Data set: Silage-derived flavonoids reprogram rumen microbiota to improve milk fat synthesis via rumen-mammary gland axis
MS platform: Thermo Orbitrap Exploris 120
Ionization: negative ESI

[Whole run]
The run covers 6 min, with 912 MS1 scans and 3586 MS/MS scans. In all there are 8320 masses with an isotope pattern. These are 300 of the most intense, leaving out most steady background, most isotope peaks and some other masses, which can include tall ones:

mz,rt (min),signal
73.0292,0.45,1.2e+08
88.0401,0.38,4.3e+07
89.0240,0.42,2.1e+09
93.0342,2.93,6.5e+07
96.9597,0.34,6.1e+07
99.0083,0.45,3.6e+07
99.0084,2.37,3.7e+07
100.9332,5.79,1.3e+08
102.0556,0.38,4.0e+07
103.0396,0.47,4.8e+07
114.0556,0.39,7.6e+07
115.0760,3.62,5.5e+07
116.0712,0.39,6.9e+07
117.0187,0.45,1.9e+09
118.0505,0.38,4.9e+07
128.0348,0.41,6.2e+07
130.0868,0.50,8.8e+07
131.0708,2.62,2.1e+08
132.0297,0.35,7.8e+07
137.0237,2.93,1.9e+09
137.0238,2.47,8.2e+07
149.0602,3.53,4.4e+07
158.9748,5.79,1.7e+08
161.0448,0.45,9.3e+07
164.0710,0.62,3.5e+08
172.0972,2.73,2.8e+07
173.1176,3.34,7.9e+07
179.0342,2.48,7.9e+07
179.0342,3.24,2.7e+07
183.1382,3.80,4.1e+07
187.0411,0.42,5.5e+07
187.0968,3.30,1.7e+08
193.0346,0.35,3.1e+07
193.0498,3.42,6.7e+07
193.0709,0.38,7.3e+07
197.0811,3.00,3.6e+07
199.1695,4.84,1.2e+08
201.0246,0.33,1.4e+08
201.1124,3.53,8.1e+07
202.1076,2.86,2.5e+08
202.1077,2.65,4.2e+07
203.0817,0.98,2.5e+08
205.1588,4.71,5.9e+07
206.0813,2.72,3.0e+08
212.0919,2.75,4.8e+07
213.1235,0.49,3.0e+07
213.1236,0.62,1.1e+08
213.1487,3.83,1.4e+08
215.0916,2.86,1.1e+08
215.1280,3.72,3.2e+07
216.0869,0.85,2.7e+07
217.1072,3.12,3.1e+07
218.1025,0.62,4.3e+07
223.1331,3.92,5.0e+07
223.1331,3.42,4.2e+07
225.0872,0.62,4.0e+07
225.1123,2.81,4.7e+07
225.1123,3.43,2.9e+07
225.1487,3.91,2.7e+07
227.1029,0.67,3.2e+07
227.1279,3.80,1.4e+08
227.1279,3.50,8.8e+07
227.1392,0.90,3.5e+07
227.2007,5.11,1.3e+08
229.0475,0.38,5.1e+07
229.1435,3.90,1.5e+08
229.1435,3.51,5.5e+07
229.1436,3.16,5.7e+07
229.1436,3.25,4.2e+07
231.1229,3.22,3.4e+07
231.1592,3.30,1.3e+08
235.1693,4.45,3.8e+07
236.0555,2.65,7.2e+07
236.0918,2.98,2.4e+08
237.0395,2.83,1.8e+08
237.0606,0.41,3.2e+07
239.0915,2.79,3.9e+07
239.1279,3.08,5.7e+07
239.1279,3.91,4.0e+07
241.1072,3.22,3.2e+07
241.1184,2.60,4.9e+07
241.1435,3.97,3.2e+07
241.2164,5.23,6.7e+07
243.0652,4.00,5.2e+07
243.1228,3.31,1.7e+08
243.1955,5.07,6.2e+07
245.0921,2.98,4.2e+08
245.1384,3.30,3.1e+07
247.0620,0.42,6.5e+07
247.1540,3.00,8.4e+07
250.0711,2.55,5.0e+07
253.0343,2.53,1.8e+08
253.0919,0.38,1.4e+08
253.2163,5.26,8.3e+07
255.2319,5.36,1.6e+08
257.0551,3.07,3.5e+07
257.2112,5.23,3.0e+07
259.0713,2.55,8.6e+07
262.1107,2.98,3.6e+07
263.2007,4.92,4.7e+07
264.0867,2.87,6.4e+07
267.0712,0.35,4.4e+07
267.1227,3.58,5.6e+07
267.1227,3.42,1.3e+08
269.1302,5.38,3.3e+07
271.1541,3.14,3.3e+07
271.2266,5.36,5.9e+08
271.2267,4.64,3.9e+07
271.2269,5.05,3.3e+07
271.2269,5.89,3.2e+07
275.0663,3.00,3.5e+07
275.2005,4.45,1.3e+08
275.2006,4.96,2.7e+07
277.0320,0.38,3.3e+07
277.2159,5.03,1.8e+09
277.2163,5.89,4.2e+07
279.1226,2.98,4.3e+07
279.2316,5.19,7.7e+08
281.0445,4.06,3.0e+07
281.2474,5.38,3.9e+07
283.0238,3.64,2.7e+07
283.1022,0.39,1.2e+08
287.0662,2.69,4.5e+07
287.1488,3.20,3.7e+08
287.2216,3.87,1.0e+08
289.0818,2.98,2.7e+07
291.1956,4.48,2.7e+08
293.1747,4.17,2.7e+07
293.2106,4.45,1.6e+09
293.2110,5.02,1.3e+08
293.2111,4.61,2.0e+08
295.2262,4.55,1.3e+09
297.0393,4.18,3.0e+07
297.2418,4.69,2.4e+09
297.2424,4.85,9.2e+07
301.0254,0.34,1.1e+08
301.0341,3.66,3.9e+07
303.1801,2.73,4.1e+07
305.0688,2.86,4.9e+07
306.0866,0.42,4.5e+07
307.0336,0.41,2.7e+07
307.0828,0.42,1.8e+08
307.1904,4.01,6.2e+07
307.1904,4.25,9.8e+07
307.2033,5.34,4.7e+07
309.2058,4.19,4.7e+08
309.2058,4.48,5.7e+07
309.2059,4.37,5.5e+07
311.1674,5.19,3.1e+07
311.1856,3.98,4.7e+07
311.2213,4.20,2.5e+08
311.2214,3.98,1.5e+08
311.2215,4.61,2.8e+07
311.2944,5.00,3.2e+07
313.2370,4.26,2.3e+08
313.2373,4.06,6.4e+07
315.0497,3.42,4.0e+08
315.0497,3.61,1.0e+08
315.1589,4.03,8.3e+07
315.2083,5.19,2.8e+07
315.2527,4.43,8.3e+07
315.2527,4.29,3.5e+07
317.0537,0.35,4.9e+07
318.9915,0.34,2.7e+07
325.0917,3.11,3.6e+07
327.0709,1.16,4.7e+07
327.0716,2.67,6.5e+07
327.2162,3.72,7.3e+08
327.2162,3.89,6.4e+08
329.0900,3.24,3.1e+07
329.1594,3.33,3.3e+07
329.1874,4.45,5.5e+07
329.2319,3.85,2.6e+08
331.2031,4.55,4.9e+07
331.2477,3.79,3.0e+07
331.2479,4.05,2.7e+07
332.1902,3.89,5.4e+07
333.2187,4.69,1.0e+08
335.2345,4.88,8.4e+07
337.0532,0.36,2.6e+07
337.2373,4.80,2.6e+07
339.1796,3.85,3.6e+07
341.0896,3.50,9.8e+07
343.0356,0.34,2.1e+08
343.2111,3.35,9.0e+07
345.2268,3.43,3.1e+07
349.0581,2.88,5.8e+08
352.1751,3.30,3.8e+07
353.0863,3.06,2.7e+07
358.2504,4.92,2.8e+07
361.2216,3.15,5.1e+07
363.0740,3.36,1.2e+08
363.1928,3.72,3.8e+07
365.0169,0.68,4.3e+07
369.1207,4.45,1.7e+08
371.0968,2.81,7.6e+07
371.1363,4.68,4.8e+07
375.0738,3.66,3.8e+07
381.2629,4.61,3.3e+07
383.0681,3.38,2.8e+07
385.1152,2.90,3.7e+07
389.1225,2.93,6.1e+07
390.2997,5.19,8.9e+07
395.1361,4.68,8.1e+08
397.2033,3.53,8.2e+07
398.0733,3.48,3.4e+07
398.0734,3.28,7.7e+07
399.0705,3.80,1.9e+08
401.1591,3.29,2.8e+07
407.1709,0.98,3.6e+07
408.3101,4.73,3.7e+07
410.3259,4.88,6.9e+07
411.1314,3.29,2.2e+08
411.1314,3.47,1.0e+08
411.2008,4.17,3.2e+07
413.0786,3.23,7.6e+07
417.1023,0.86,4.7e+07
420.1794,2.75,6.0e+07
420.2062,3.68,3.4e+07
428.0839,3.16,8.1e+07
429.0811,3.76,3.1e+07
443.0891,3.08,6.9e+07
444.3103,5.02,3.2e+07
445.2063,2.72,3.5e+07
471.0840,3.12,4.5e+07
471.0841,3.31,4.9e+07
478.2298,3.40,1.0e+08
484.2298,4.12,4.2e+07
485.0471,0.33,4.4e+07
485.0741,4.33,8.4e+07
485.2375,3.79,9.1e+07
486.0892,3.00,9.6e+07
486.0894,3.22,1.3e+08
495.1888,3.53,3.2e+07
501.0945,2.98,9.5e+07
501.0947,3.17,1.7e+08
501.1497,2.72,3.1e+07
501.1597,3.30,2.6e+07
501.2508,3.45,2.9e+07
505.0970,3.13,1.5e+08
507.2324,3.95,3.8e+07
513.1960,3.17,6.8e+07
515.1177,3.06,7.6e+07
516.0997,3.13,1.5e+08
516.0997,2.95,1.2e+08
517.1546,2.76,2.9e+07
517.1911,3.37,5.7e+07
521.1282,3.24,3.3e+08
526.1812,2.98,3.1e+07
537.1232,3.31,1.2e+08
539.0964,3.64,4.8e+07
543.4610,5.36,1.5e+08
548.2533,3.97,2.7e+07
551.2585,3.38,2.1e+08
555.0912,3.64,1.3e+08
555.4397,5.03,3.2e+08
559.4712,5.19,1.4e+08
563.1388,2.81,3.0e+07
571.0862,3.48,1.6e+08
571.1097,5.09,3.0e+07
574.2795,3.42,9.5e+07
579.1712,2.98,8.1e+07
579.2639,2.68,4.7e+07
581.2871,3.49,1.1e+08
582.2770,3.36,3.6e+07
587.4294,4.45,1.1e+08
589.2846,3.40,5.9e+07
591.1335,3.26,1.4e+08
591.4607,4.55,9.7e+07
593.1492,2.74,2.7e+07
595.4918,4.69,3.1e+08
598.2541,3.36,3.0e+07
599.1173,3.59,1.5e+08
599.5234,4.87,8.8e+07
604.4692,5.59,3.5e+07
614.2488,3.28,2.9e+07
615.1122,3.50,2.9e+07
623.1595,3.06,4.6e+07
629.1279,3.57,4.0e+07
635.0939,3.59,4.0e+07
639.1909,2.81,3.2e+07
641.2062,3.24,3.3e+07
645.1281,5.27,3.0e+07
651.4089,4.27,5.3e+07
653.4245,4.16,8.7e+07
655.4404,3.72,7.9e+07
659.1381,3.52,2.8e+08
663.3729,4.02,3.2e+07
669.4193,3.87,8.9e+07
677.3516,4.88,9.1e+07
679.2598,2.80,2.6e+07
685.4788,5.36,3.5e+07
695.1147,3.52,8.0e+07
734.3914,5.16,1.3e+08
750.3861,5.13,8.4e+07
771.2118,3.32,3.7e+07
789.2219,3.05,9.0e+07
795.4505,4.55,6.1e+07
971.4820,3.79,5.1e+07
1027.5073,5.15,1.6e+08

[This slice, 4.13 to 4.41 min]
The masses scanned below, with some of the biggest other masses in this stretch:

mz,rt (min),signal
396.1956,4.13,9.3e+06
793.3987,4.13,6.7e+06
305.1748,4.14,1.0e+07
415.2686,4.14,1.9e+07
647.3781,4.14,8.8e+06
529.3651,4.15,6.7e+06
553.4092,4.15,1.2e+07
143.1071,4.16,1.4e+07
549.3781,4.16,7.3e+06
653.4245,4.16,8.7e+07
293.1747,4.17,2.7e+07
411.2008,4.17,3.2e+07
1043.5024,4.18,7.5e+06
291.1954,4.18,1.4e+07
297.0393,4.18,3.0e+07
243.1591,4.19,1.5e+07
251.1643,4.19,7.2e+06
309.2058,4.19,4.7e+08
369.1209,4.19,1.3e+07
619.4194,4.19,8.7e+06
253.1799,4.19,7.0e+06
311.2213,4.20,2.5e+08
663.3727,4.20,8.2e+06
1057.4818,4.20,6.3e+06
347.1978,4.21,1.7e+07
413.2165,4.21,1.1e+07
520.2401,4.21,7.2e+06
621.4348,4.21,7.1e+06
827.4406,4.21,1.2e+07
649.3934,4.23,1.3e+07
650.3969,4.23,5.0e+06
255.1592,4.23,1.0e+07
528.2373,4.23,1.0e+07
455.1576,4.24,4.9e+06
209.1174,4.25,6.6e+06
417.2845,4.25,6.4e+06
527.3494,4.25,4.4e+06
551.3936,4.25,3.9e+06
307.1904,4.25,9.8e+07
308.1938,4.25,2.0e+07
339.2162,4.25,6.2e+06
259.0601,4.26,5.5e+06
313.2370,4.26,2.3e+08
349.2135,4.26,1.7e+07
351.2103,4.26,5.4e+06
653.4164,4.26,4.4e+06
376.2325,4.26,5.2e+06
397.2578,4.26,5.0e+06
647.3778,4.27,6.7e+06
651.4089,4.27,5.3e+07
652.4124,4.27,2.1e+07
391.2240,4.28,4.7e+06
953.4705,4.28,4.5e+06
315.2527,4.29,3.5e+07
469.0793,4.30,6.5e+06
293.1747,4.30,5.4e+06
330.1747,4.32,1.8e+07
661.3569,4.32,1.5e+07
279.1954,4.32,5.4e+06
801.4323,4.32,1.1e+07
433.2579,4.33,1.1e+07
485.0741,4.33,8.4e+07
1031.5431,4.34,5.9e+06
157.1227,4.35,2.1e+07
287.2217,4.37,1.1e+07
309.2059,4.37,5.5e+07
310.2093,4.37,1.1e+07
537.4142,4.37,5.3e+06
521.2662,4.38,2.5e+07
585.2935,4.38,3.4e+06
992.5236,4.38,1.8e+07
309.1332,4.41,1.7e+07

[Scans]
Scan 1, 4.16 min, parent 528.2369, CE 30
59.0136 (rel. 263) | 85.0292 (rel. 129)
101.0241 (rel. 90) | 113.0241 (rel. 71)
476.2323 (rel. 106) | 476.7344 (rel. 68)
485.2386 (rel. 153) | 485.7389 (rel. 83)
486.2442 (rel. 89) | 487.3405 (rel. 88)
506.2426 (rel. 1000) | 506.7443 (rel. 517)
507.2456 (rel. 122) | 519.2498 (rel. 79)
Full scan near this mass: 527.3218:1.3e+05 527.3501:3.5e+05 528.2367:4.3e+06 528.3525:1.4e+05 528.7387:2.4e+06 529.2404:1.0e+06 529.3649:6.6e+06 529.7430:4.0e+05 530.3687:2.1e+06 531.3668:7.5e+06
Likely multiply charged ion. Another ion of the same compound would help confirm this. (p = 0.90)

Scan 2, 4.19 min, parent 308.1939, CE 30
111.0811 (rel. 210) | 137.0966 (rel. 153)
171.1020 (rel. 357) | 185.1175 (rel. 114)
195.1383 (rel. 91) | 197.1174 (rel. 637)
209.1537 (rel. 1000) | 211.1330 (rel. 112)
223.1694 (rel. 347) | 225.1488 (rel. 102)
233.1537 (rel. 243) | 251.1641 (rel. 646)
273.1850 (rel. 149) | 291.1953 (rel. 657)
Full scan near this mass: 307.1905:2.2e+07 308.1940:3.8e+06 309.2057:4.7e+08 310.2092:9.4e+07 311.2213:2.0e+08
Ion C18H27O4-, likely [M-H]- of C18H28O4; structure open. What was isolated is the M+1 isotope of that ion. (p = 0.77)

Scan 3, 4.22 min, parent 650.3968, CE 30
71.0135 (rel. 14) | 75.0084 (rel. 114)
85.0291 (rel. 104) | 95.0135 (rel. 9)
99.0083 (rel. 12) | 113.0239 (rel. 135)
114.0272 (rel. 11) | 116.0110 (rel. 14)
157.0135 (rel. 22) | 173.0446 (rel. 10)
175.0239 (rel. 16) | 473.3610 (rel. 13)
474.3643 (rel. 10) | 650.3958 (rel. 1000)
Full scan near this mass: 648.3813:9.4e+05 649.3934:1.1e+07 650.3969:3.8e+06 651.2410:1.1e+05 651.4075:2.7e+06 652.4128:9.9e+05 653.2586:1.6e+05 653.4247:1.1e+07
Ion C36H57O10-, likely [M-H]- of C36H58O10; structure open. (p = 0.81) Likely class: Prenol lipids. What was isolated is the M+1 isotope of that ion.

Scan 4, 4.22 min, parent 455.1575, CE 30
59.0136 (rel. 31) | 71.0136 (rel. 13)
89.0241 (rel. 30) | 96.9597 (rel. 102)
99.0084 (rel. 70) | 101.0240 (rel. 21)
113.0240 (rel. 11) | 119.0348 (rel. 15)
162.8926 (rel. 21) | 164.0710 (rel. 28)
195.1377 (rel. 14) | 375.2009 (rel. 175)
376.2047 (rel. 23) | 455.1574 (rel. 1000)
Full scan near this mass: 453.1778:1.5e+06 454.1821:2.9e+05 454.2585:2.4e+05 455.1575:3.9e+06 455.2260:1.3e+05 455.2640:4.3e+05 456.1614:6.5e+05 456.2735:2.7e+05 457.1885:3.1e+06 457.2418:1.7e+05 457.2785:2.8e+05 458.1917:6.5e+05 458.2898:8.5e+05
Ion C18H31O11S-, likely [M-H]- of C18H32O11S; structure open. (p = 0.99). Likely class: Fatty Acyls.
Peaks:
- 59.0136 C2H3O2-
- 71.0136 C3H3O2-
- 89.0241 C3H5O3-
- 96.9597 HO4S-
- 99.0084 C4H3O3-
- 101.0240 C4H5O3-
- 113.0240 C5H5O3-
- 119.0348 C4H7O4-
- 195.1377 C12H19O2-
- 375.2009 C18H31O8- (loss of SO3)
- 455.1574 C18H31O11S- precursor

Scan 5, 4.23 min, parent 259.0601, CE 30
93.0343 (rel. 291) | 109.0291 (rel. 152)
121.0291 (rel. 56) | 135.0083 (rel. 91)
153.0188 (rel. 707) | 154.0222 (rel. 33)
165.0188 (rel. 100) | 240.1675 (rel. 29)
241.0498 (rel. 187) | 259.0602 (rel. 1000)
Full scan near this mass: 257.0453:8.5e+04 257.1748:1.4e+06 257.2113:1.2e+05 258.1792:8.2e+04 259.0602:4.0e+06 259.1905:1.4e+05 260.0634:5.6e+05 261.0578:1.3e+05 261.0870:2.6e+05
Ion C14H11O5-, likely [M-H]- of C14H12O5; structure open. (p = 0.99). Likely class: Benzene and substituted derivatives.
Peaks:
- 93.0343 C6H5O-
- 109.0291 C6H5O2-
- 121.0291 C7H5O2-
- 153.0188 C7H5O4-
- 165.0188 C8H5O4- (loss of C6H6O)
- 241.0498 C14H9O4- (loss of H2O)
- 259.0602 C14H11O5- precursor

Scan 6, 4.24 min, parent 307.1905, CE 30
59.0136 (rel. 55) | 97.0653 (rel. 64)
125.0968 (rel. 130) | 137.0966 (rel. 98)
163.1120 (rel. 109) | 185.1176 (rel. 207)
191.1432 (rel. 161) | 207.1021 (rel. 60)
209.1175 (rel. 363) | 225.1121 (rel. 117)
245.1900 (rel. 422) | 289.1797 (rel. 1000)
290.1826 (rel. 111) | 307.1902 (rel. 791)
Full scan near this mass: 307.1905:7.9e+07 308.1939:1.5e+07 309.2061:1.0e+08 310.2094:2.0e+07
Composition C18H27O4-; not identified further. (p = 1.00).
Peaks:
- 59.0136 C2H3O2-
- 97.0653 C6H9O-
- 125.0968 C8H13O-
- 137.0966 C9H13O-
- 163.1120 C11H15O-
- 185.1176 C10H17O3-
- 191.1432 C13H19O-
- 207.1021 C12H15O3-
- 209.1175 C12H17O3- (loss of C6H10O)
- 225.1121 C12H17O4- (loss of C6H10)
- 245.1900 C17H25O- (loss of CH2O3)
- 289.1797 C18H25O3- (loss of H2O)
- 307.1902 C18H27O4- precursor

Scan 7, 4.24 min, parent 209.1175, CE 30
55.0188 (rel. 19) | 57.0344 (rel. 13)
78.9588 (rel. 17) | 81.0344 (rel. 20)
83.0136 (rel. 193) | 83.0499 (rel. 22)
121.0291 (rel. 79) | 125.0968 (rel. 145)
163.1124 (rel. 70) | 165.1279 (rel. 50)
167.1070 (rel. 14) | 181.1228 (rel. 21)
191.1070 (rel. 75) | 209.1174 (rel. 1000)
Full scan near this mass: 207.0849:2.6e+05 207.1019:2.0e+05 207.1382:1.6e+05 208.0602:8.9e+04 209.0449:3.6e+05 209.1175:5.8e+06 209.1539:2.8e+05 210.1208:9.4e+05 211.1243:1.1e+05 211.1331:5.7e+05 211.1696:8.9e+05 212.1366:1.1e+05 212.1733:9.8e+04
Elutes with scan 6, which has this ion among its fragments, so it may be a piece broken off in the ion source. Going by this scan only: Composition C12H17O3-; not identified further. (p = 1.00).
Peaks:
- 55.0188 C3H3O-
- 57.0344 C3H5O-
- 81.0344 C5H5O-
- 83.0136 C4H3O2-
- 83.0499 C5H7O-
- 121.0291 C7H5O2- (loss of C5H12O)
- 125.0968 C8H13O- (loss of C4H4O2)
- 163.1124 C11H15O- (loss of CH2O2)
- 165.1279 C11H17O- (loss of CO2)
- 167.1070 C10H15O2- (loss of C2H2O)
- 181.1228 C11H17O2- (loss of CO)
- 191.1070 C12H15O2- (loss of H2O)
- 209.1174 C12H17O3- precursor

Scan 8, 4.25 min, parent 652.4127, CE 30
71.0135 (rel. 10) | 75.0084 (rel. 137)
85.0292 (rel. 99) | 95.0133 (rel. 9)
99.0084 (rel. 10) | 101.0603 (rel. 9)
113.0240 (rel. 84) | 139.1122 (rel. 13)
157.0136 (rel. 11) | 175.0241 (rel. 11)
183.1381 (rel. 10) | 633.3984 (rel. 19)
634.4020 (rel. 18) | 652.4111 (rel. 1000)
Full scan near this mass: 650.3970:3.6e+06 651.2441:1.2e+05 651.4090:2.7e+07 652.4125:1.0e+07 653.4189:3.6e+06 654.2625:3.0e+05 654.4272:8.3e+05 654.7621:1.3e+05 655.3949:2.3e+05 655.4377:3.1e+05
Ion C36H59O10-, likely [M-H]- of C36H60O10; structure open. What was isolated is the M+1 isotope of that ion. (p = 0.81)

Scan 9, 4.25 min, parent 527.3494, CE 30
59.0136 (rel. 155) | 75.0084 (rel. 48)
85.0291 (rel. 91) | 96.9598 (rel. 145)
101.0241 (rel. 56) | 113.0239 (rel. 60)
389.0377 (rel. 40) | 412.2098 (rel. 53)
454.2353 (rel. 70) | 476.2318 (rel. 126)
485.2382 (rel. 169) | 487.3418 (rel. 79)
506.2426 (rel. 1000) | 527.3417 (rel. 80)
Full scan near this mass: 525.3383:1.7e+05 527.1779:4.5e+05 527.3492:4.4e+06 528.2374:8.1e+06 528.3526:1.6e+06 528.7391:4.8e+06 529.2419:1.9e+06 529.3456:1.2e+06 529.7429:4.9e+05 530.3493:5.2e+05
By mass alone: 113.0239 C5H5O3-, 101.0241 C4H5O3-, 85.0291 C4H5O2-, 59.0136 C2H3O2-.

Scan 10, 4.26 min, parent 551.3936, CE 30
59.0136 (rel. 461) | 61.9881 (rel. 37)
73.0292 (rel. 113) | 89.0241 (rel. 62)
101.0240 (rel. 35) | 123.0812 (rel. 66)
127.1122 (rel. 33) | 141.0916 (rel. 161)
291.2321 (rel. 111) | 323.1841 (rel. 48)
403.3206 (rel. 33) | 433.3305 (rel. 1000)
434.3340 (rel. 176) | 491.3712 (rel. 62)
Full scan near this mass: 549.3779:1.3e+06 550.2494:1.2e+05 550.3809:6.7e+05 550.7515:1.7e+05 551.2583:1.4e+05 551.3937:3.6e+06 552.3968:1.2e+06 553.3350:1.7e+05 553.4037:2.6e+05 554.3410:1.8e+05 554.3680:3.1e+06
Precursor ion composition C32H55O7-; no structure assigned.
Peaks:
- 59.0136 C2H3O2-
- 73.0292 C3H5O2-
- 89.0241 C3H5O3-
- 123.0812 C8H11O-
- 141.0916 C8H13O2-
- 291.2321 C19H31O2-
- 433.3305 C27H45O4-
- 491.3712 C30H51O5- (loss of C2H4O2)

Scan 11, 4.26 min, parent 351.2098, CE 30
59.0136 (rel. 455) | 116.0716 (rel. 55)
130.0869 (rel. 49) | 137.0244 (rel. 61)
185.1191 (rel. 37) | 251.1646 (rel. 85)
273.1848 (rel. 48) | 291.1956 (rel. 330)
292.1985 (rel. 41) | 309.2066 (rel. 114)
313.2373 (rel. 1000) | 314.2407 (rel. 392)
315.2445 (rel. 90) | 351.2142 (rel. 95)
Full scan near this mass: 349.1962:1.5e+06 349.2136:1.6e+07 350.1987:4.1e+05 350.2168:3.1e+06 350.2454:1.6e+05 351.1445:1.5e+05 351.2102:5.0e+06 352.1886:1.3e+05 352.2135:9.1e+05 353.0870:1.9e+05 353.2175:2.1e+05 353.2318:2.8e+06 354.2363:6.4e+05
By mass alone: 116.0716 C5H10NO2-, 59.0136 C2H3O2-.

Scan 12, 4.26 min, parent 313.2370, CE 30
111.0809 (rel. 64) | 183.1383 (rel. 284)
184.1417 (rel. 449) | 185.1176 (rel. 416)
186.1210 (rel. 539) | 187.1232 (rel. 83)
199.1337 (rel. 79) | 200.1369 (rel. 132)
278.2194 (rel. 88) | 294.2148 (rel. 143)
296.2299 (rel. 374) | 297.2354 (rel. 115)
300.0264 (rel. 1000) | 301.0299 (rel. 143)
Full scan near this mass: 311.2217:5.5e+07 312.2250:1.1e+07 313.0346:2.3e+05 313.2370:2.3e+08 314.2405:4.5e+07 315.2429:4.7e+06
Composition C18H33O4-; not identified further. Much of the strong signal is not assigned to this ion.

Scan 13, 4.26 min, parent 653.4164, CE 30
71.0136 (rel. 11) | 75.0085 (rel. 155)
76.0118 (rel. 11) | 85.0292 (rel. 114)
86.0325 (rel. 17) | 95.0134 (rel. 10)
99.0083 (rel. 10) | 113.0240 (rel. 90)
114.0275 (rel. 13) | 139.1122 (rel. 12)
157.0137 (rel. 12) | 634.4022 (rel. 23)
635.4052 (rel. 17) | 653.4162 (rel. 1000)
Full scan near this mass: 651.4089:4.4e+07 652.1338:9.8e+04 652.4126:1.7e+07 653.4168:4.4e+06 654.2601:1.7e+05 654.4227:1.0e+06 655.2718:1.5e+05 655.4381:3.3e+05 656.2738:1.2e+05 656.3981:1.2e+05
C36H62O8P- fits the precursor's mass; [M-H]- of C36H63O8P. Structure not assigned.
Peaks:
- 71.0136 C3H3O2-
- 75.0085 C2H3O3-
- 85.0292 C4H5O2-
- 95.0134 C5H3O2-
- 99.0083 C4H3O3-
- 113.0240 C5H5O3-
- 139.1122 C9H15O-
- 157.0137 C6H5O5-
- 635.4052 C36H60O7P- (loss of H2O)
- 653.4162 C36H62O8P- precursor

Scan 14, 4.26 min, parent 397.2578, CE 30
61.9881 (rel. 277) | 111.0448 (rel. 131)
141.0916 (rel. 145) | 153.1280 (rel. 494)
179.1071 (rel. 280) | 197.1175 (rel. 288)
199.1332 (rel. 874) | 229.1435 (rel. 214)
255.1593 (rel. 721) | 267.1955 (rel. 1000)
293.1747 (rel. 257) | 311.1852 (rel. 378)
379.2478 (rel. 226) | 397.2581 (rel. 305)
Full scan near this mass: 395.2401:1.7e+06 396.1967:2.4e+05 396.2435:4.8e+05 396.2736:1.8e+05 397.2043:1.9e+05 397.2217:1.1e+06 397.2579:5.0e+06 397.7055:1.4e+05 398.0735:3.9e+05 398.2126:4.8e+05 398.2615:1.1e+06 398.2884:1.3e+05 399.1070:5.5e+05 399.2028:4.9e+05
Composition C22H37O6-; not identified further. (p = 0.99).
Peaks:
- 111.0448 C6H7O2-
- 141.0916 C8H13O2-
- 153.1280 C10H17O-
- 179.1071 C11H15O2-
- 197.1175 C11H17O3-
- 199.1332 C11H19O3-
- 229.1435 C12H21O4-
- 255.1593 C14H23O4-
- 267.1955 C16H27O3-
- 293.1747 C17H25O4-
- 311.1852 C17H27O5- (loss of C5H10O)
- 379.2478 C22H35O5- (loss of H2O)
- 397.2581 C22H37O6- precursor

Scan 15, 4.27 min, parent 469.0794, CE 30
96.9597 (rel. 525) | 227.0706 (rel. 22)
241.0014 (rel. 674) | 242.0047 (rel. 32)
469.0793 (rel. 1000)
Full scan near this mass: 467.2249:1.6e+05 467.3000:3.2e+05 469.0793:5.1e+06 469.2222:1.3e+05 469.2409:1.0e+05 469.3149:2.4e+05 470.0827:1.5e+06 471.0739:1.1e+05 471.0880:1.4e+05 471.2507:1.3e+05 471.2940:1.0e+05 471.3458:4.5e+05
Ion C20H21O11S-, likely [M-H]- of C20H22O11S; structure open. (p = 0.97).
Peaks:
- 96.9597 HO4S-
- 241.0014 C6H9O8S-
- 469.0793 C20H21O11S- precursor

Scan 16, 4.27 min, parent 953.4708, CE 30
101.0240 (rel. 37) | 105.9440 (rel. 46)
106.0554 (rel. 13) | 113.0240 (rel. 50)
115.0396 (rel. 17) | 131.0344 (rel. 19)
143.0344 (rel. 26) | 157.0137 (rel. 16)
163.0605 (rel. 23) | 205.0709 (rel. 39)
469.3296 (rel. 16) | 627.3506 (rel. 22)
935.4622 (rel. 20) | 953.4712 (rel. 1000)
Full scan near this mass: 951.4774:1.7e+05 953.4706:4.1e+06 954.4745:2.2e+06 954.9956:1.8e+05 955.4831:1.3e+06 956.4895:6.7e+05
Ion C48H73O19-, likely [M-H]- of C48H74O19; structure open. (p = 0.99).
Structure candidates for C48H74O19 [M-H]-, most likely first:
- CC1OC(OC2C(OC3C(OC4CCC5(C)C(CCC6(C)C5CC=C5C7CC8(C)CC(OC8=O)C7(C)CCC56C)C4(C)CO)OC(C(=O)O)C(O)C3O)OC(CO)C(O)C2O)C(O)C(O)C1O 0.21
- Dumortierinoside A, CC1OC(OC2C(OC3C(OC4CCC5(C)C(CCC6(C)C5CC=C5C7CC(C)(C)CC(O)C78CC(OC8=O)C56C)C4(C)C)OC(C(=O)O)C(O)C3O)OC(CO)C(O)C2O)C(O)C(O)C1O 0.09
- CC1OC(OC2C(OC3C(OC4CCC5(C)C(CCC6(C)C5CC=C5C7CC(C)(C(=O)O)CC(=O)C7(C)CCC56C)C4(C)C)OC(C(=O)O)C(O)C3O)OC(CO)C(O)C2O)C(O)C(O)C1O 0.04
- not listed 0.66
Peaks:
- 101.0240 C4H5O3-
- 113.0240 C5H5O3-
- 115.0396 C5H7O3-
- 131.0344 C5H7O4-
- 143.0344 C6H7O4-
- 157.0137 C6H5O5-
- 163.0605 C6H11O5-
- 205.0709 C8H13O6-
- 469.3296 C30H45O4-
- 627.3506 C36H51O9-
- 935.4622 C48H71O18- (loss of H2O)
- 953.4712 C48H73O19- precursor

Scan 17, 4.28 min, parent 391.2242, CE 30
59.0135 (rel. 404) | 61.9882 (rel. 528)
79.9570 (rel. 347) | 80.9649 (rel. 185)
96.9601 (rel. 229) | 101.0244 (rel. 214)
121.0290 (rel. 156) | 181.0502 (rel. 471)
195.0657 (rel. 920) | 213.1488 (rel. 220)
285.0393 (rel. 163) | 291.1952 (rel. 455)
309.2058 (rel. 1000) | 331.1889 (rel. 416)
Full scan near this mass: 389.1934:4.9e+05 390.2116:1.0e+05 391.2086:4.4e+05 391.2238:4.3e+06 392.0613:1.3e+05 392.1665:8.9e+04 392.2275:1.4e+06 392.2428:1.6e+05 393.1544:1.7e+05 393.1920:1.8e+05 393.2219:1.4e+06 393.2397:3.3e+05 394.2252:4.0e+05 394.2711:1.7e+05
Best ion formula, uncertain: C20H36ClO5-. Another ion of the same compound would help confirm this.

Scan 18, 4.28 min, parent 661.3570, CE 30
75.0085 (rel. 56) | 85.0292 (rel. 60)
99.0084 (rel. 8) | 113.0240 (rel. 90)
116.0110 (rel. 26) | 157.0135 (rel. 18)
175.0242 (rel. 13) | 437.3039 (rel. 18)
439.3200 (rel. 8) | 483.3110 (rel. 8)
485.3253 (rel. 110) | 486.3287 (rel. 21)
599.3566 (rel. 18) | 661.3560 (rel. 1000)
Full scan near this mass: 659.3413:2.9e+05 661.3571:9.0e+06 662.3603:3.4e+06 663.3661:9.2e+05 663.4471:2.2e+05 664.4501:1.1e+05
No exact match. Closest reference: Olean-12-en-28-oic acid, 3-(beta-D-glucopyranuronosyloxy)-23-hydroxy-, (3beta,5xi,9xi,18xi)-, CC1(C)CCC2(C(=O)O)CCC3(C)C(=CCC4C5(C)CCC(OC6OC(C(=O)O)C(O)C(O)C6O)C(C)(CO)C5CCC43C)C2C1 ([M-H]- 647.3801), shifted by +13.9793 (+O -H2). Formula C36H54O11, [M-H]-. Probably CH2 oxidized to a carbonyl; the site is not known. The scaffold is a hypothesis.
Peaks:
- 75.0085 C2H3O3-
- 85.0292 C4H5O2-
- 99.0084 C4H3O3-
- 113.0240 C5H5O3-
- 157.0135 C6H5O5-
- 175.0242 C6H7O6-
- 437.3039 C29H41O3-
- 439.3200 C29H43O3-
- 483.3110 C30H43O5-
- 485.3253 C30H45O5-
- 661.3560 C36H53O11- precursor

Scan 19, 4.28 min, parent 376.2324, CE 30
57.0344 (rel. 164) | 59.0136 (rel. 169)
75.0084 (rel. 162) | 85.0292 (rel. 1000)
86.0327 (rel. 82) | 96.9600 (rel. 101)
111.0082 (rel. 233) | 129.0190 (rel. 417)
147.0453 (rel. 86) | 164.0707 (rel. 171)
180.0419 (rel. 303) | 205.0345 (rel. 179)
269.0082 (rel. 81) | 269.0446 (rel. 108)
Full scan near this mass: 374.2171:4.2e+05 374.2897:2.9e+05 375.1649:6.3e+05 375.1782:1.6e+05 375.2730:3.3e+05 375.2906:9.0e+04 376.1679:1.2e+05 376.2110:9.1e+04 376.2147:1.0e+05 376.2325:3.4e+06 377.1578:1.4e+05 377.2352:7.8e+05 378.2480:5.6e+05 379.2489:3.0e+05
Appears at about the same time as scan 12, and the two masses fit one molecule, C18H34O4, as [M-H]- there and [M+NO3]- here. Going by this scan only: By mass alone: 129.0190 C5H5O4-, 111.0082 C5H3O3-, 85.0292 C4H5O2-, 75.0084 C2H3O3-, 59.0136 C2H3O2-, 57.0344 C3H5O-.

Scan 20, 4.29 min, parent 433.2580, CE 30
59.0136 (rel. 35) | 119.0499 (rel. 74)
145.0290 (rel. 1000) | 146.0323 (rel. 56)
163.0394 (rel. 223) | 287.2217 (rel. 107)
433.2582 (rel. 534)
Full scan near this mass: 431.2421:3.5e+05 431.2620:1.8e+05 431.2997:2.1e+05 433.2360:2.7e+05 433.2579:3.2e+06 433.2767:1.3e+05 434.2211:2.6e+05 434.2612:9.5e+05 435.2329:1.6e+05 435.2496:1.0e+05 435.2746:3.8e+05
Ion C25H37O6-, likely [M-H]- of C25H38O6; structure open. (p = 0.98).
Structure candidates for C25H38O6 [M-H]-, most likely first:
- O=C(O)CCCCCCCC(O)CCCCCCCOC(=O)C=Cc1ccc(O)cc1 (in silico) 0.04
- O=C(O)CCCCCCCCC(O)CCCCCCOC(=O)C=Cc1ccc(O)cc1 (in silico) 0.04
- O=C(O)CCCCCCCCC(CCCCCCO)OC(=O)C=Cc1ccc(O)cc1 (in silico) 0.03
- not listed 0.89
Peaks:
- 119.0499 C8H7O-
- 145.0290 C9H5O2-
- 163.0394 C9H7O3-
- 287.2217 C16H31O4-
- 433.2582 C25H37O6- precursor

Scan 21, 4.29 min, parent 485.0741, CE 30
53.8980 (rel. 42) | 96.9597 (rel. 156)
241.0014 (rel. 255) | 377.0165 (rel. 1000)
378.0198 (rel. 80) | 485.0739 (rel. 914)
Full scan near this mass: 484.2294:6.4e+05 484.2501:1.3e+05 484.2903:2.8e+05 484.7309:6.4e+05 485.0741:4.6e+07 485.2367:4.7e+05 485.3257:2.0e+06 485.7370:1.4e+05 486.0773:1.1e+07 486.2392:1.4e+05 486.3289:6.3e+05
Ion C20H21O12S-, likely [M-H]- of C20H22O12S; structure open. (p = 0.95).
Peaks:
- 96.9597 HO4S-
- 241.0014 C6H9O8S-
- 377.0165 C13H13O11S-
- 485.0739 C20H21O12S- precursor

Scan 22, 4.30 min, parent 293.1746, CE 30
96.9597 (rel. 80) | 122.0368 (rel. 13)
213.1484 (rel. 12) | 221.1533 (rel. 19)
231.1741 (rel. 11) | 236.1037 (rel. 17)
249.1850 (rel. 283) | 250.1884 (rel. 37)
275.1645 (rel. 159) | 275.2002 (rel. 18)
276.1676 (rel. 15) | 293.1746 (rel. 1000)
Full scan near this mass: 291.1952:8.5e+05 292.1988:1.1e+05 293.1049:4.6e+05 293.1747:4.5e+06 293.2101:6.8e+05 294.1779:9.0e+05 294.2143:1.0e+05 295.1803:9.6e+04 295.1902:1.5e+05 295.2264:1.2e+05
Composition C17H25O4-; not identified further. (p = 1.00).
Peaks:
- 213.1484 C12H21O3- (loss of C5H4O)
- 221.1533 C14H21O2- (loss of C3H4O2)
- 231.1741 C16H23O- (loss of CH2O3)
- 249.1850 C16H25O2- (loss of CO2)
- 275.1645 C17H23O3- (loss of H2O)
- 293.1746 C17H25O4- precursor

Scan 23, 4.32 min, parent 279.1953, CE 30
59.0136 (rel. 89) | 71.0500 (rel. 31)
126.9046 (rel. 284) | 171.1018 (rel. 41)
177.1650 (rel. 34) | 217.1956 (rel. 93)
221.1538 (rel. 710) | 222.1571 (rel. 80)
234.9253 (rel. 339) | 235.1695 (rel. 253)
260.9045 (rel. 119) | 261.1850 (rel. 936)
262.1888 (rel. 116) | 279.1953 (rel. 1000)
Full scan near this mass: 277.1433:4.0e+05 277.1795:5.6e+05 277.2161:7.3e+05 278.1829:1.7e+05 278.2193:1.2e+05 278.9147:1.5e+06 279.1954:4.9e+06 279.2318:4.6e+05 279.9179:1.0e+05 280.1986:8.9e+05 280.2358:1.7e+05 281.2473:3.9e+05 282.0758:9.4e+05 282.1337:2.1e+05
A weak lead: FA 17:3;O, C17H28O3, [M-H]-. (p = 0.61).
Peaks:
- 59.0136 C2H3O2-
- 171.1018 C9H15O3-
- 217.1956 C16H25- (loss of CH2O3)
- 221.1538 C14H21O2- (loss of C3H6O)
- 235.1695 C15H23O2- (loss of C2H4O)
- 261.1850 C17H25O2- (loss of H2O)
- 279.1953 C17H27O3- precursor

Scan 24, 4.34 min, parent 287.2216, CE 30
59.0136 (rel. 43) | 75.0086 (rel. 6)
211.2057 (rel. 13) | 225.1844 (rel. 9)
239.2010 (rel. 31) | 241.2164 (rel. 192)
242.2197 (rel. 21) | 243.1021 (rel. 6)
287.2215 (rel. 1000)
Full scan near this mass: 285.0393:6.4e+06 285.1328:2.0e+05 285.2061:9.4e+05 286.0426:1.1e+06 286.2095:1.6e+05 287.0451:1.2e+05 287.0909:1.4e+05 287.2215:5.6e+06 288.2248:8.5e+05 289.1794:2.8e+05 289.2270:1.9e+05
Composition C16H31O4-; not identified further. (p = 1.00). Likely class: Fatty Acyls.
Peaks:
- 59.0136 C2H3O2-
- 211.2057 C14H27O- (loss of C2H4O3)
- 225.1844 C14H25O2- (loss of C2H6O2)
- 239.2010 C15H27O2- (loss of CH4O2)
- 241.2164 C15H29O2- (loss of CH2O2)
- 287.2215 C16H31O4- precursor

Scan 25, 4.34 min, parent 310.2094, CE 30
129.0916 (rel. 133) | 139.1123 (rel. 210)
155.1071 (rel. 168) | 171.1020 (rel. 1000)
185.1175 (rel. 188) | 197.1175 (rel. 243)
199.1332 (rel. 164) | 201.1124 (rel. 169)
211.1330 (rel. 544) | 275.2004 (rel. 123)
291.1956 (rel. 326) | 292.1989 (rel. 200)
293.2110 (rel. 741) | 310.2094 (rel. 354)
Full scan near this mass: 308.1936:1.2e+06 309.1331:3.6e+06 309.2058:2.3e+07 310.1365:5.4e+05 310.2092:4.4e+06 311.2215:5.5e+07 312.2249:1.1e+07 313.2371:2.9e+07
Composition C18H29O4-; not identified further. What was isolated is the M+1 isotope of that ion. (p = 0.98)

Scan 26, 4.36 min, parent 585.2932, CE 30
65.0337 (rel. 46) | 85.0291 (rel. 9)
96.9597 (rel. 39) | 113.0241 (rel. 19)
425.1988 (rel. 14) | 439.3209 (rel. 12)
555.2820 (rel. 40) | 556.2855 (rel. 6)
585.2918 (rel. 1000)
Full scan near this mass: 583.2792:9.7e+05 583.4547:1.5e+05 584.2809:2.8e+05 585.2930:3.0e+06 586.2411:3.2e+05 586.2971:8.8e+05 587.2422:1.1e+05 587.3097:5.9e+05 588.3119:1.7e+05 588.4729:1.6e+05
Losses from the precursor: CH2O to 555.2820. By mass alone: 113.0241 C5H5O3-, 85.0291 C4H5O2-. Commonly read as 113.0241 (hexuronic acid or hexose fragment), though other structures fit.

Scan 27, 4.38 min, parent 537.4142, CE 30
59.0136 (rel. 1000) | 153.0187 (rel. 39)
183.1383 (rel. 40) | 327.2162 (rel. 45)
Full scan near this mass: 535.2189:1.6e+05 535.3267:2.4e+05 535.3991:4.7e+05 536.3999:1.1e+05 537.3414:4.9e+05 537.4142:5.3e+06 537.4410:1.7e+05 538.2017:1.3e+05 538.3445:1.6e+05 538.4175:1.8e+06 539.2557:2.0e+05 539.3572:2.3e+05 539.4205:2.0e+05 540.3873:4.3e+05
Formula only (level 4): ion C32H57O6-; adduct uncertain.
Peaks:
- 59.0136 C2H3O2-
- 183.1383 C11H19O2-
- 327.2162 C18H31O5-

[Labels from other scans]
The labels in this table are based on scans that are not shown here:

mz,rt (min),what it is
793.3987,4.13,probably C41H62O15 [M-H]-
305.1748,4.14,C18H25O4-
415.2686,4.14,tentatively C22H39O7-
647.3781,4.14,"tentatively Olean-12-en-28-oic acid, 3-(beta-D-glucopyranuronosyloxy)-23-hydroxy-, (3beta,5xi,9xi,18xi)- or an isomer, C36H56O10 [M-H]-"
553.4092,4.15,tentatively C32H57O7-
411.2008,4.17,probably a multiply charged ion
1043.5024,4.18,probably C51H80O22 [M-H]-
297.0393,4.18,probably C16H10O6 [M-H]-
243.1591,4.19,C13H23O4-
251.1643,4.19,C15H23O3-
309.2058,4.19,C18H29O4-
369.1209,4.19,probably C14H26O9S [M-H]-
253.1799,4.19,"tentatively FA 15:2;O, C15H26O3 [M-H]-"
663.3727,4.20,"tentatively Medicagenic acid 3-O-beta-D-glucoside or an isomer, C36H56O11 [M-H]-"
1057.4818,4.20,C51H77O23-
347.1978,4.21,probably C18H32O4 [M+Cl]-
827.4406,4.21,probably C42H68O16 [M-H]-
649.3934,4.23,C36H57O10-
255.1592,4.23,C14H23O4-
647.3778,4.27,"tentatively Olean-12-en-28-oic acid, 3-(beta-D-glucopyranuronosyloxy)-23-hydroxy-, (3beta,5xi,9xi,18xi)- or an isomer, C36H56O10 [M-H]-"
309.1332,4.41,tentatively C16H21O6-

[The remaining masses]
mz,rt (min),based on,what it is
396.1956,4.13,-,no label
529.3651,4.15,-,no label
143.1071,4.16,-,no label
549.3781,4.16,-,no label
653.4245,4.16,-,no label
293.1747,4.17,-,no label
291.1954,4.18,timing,probably [M-H-H2O]- of the molecule that gives 309.2058 (C18H30O4)
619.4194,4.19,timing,probably [2M-H]- of the molecule that gives 309.2058 (C18H30O4)
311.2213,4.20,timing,probably [M-H]- of the molecule that gives 347.1978 (C18H32O4)
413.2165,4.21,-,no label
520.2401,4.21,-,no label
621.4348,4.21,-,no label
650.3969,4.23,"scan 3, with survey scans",probably an isotope peak of 649.3934
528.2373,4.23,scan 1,probably a multiply charged ion
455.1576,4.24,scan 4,probably C18H32O11S [M-H]-
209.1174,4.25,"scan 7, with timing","C12H17O3-, probably an in-source fragment of the molecule that gives 307.1904 (C18H27O4-)"
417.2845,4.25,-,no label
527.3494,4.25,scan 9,no label
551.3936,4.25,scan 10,C32H55O7-
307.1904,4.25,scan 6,C18H27O4-
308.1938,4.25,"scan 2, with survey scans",probably an isotope peak of 307.1904
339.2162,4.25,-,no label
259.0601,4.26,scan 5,probably C14H12O5 [M-H]-
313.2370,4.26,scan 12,"probably C18H33O4- (the spectrum may be mixed), which with 349.2135 and 376.2325 fits [M-H]- of C18H34O4"
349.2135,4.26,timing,probably [M+Cl]- of the molecule that gives 313.2370 (C18H34O4)
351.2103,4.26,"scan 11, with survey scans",probably an isotope peak of 349.2135
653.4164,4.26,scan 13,probably C36H63O8P [M-H]-
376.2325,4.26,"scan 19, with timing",probably [M+NO3]- of the molecule that gives 313.2370 (C18H34O4)
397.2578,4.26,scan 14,C22H37O6-
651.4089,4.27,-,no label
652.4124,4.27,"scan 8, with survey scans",probably an isotope peak of 651.4089
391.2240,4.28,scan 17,tentatively C20H36ClO5-
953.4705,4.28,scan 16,probably C48H74O19 [M-H]-
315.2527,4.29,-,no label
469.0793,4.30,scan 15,probably C20H22O11S [M-H]-
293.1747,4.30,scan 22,C17H25O4-
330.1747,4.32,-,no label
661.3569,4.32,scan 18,probably C36H54O11 [M-H]-
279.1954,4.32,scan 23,"tentatively FA 17:3;O, C17H28O3 [M-H]-"
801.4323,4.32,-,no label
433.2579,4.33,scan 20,probably C25H38O6 [M-H]-
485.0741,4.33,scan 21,probably C20H22O12S [M-H]-
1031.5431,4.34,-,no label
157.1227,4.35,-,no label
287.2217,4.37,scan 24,C16H31O4-
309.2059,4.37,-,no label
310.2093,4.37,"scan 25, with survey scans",probably an isotope peak of 309.2059
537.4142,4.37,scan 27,C32H57O6-
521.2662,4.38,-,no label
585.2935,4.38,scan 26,no label
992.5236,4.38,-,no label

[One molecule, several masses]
- At 4.19 min, 3 masses probably come from one molecule, C18H30O4: 309.2058 [M-H]-, 291.1954 [M-H-H2O]- and 619.4194 [2M-H]-.
- At 4.21 min, 2 masses probably come from one molecule, C18H32O4: 347.1978 [M+Cl]- and 311.2213 [M-H]-.
- At 4.26 min, 3 masses probably come from one molecule, C18H34O4: 313.2370 [M-H]-, 349.2135 [M+Cl]- and 376.2325 [M+NO3]-.